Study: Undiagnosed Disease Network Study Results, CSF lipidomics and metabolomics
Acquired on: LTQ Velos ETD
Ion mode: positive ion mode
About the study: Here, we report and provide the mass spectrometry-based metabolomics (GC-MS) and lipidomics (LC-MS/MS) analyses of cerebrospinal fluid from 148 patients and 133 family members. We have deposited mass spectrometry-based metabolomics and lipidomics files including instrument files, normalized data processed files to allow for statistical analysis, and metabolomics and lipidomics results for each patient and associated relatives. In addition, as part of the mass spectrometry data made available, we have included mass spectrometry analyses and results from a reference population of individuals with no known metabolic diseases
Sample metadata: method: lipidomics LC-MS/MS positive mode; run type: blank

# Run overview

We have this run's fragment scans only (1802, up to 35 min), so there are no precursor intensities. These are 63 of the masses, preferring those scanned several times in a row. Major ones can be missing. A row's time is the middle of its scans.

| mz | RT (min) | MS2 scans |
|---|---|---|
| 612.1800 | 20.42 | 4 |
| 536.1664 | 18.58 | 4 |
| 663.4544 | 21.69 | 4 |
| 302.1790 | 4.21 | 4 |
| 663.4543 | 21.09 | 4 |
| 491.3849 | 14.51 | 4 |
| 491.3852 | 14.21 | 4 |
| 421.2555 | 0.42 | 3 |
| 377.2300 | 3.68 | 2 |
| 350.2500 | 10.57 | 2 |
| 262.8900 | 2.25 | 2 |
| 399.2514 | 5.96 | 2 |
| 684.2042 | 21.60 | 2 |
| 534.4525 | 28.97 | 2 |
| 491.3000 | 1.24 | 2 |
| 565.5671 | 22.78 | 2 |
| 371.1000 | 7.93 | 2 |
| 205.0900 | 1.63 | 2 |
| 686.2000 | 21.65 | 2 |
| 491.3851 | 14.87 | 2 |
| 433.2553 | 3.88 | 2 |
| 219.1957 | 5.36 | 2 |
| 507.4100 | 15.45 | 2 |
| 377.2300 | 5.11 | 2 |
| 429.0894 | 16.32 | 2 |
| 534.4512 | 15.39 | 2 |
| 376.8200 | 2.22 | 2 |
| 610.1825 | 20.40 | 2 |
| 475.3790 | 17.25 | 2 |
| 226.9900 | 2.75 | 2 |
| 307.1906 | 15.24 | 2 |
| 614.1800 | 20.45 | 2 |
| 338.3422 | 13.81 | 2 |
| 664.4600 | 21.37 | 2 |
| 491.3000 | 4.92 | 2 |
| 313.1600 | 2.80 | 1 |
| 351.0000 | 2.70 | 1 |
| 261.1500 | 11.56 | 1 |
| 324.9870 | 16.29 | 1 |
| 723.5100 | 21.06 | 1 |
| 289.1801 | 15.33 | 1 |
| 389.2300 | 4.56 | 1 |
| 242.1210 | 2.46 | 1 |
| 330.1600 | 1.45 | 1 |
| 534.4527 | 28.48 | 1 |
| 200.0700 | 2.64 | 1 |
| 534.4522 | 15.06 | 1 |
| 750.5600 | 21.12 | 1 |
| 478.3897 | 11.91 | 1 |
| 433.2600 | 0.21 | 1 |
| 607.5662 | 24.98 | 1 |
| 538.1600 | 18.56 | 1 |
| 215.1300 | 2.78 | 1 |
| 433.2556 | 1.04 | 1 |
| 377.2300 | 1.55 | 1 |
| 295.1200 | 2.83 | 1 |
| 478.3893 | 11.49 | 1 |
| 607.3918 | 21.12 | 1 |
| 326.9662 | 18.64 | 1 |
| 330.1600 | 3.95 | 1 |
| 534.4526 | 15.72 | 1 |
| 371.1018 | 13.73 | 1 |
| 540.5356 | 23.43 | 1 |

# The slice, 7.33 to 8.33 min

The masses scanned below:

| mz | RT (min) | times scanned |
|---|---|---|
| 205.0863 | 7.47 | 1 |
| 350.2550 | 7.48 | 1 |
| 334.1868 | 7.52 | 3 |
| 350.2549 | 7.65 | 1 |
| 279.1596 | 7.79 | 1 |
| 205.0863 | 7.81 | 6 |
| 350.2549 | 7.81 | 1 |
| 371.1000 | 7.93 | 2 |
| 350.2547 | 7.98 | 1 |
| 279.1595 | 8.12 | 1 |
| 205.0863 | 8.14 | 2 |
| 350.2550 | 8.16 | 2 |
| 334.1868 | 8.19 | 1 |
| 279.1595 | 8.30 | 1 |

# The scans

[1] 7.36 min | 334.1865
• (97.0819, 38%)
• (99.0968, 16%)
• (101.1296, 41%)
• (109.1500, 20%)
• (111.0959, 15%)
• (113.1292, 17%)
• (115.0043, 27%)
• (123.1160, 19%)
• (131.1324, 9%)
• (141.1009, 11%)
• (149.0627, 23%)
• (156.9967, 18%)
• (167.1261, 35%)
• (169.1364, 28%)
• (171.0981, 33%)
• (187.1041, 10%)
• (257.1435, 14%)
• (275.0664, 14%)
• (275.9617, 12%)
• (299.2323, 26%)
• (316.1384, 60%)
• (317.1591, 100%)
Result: Losses from the precursor: NH3 to 317.1591.

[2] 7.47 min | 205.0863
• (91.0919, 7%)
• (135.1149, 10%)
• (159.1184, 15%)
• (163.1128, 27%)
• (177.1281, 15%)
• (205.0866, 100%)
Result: Tentative composition C12H13O3+. A better scan would help confirm this.

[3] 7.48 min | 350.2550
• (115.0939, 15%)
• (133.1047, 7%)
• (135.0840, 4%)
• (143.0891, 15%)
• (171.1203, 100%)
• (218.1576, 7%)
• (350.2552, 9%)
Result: Tentative formulas, best first: C18H40NOS2+ 0.13.

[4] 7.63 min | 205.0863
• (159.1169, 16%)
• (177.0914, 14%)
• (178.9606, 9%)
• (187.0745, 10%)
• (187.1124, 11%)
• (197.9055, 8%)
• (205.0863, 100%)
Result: Tentative composition C12H13O3+.

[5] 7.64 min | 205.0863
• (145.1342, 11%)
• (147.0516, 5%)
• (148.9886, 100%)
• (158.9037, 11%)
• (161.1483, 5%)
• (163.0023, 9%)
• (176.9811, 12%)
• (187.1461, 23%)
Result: Tentative composition C12H13O3+. A better scan would help confirm this. Some main peaks are unassigned, so the spectrum may be mixed.

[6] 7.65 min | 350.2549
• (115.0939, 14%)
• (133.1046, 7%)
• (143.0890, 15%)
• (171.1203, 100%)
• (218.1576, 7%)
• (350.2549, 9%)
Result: Tentative formulas, best first: C18H40NOS2+ 0.13.

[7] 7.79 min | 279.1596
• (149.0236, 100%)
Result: Likely formula C16H22O4 ([M+H]+, ion C16H23O4+). Likely class: Benzene and substituted derivatives.
Structure candidates for C16H22O4 [M+H]+, most likely first: Diisobutyl phthalate, CC(C)COC(=O)c1ccccc1C(=O)OCC(C)C: 0.15; Dibutyl phthalate, CCCCOC(=O)c1ccccc1C(=O)OCCCC: 0.07; Octyl hydrogen phthalate, CCCCCCCCOC(=O)c1ccccc1C(=O)O: 0.06; not listed: 0.72
Annotated peaks: 149.0236 = C8H5O3+

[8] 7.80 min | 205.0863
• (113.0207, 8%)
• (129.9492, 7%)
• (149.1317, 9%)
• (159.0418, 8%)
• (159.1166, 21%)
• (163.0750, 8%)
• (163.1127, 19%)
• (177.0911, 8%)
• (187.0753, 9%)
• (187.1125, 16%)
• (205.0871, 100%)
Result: Tentative composition C12H13O3+.

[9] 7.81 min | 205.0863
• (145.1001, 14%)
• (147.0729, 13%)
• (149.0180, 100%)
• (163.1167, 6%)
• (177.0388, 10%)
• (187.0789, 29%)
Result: Tentative composition C12H13O3+. A better scan would help confirm this. Some main peaks are unassigned, so the spectrum may be mixed.

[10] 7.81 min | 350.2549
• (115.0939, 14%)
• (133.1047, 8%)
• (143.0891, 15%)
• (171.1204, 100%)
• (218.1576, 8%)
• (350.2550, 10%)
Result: Tentative formulas, best first: C18H40NOS2+ 0.13.

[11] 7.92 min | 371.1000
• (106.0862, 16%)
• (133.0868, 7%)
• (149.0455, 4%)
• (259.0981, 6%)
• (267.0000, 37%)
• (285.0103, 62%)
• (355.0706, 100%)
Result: Likely siloxane background ion.

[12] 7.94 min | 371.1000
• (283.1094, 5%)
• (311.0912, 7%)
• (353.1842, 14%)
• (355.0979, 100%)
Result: Likely siloxane background ion. A better scan would help confirm this.

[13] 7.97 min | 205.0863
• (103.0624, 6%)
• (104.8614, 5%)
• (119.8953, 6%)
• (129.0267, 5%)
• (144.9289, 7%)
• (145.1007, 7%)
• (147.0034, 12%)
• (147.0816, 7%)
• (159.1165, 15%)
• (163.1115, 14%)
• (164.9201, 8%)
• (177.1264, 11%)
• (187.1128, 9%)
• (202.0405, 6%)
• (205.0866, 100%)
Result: Tentative composition C12H13O3+. A better scan would help confirm this.

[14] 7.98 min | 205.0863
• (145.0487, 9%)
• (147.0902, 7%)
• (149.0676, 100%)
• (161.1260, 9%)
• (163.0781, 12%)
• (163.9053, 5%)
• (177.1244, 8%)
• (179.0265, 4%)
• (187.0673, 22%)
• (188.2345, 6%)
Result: Tentative composition C12H13O3+. A better scan would help confirm this. Some main peaks are unassigned, so the spectrum may be mixed.

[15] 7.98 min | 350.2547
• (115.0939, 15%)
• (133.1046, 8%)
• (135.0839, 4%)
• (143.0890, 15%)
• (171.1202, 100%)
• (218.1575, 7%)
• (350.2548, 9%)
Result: Tentative formulas, best first: C21H36NOS+ 0.14.

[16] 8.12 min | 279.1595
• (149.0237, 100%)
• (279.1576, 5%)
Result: Likely formula C16H22O4 ([M+H]+, ion C16H23O4+). Likely class: Benzene and substituted derivatives.
Structure candidates for C16H22O4 [M+H]+, most likely first: Dibutyl phthalate, CCCCOC(=O)c1ccccc1C(=O)OCCCC: 0.26; Diisobutyl phthalate, CC(C)COC(=O)c1ccccc1C(=O)OCC(C)C: 0.06; Octyl hydrogen phthalate, CCCCCCCCOC(=O)c1ccccc1C(=O)O: 0.06; not listed: 0.62
Annotated peaks: 149.0237 = C8H5O3+; 279.1576 = C16H23O4+ precursor

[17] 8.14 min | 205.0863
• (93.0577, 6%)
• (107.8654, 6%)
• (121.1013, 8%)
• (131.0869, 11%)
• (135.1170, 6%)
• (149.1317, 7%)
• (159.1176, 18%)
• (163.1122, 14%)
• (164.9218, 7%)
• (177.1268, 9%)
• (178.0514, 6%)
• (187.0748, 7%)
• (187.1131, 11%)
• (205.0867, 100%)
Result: Tentative composition C12H13O3+. A better scan would help confirm this.

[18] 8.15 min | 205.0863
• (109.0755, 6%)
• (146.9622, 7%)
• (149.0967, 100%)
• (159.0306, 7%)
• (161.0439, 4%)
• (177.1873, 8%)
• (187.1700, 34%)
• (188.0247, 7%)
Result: Tentative composition C12H13O3+. A better scan would help confirm this.
Annotated peaks: 149.0967 = C10H13O+ (C2O2 lost)

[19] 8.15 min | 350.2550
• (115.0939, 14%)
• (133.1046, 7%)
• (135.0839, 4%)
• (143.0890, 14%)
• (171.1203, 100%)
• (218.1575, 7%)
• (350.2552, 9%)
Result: Tentative formulas, best first: C18H40NOS2+ 0.13.

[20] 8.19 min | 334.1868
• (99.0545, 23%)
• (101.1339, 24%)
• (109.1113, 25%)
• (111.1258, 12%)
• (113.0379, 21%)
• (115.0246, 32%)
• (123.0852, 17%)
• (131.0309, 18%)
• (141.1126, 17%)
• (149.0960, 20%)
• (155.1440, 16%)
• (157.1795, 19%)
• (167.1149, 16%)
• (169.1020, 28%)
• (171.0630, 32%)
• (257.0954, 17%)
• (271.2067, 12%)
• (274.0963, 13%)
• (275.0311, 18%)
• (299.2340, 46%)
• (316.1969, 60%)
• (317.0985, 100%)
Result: Low-mass fragments fit 169.1020 C13H13+, 101.1339 C7H17+.

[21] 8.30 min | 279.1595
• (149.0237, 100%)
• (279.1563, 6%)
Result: Likely formula C16H22O4 ([M+H]+, ion C16H23O4+). Likely class: Benzene and substituted derivatives.
Structure candidates for C16H22O4 [M+H]+, most likely first: Dibutyl phthalate, CCCCOC(=O)c1ccccc1C(=O)OCCCC: 0.26; Diisobutyl phthalate, CC(C)COC(=O)c1ccccc1C(=O)OCC(C)C: 0.05; Octyl hydrogen phthalate, CCCCCCCCOC(=O)c1ccccc1C(=O)O: 0.05; not listed: 0.64
Annotated peaks: 149.0237 = C8H5O3+; 279.1563 = C16H23O4+ precursor

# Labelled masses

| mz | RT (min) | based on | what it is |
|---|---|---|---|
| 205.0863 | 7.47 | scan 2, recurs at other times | tentatively C12H13O3+ (perhaps background, or a peak's tail) |
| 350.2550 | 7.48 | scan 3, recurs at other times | unknown (perhaps background, or a peak's tail) |
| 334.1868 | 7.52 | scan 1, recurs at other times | unknown (perhaps background, or a peak's tail) |
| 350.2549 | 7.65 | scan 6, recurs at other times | unknown (perhaps background, or a peak's tail) |
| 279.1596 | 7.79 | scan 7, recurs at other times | probably C16H22O4 [M+H]+ (perhaps background, or a peak's tail) |
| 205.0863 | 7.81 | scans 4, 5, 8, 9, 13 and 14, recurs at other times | tentatively C12H13O3+ (perhaps background, or a peak's tail) |
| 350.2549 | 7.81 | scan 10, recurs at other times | unknown (perhaps background, or a peak's tail) |
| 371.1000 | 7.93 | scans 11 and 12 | probably a siloxane background ion |
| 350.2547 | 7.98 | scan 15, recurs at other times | unknown (perhaps background, or a peak's tail) |
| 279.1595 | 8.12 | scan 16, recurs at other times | probably C16H22O4 [M+H]+ (perhaps background, or a peak's tail) |
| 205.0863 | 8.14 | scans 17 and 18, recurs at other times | tentatively C12H13O3+ (perhaps background, or a peak's tail) |
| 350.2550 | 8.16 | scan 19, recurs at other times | unknown (perhaps background, or a peak's tail) |
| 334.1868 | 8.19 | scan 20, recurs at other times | unknown (perhaps background, or a peak's tail) |
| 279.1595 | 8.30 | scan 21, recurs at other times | probably C16H22O4 [M+H]+ (perhaps background, or a peak's tail) |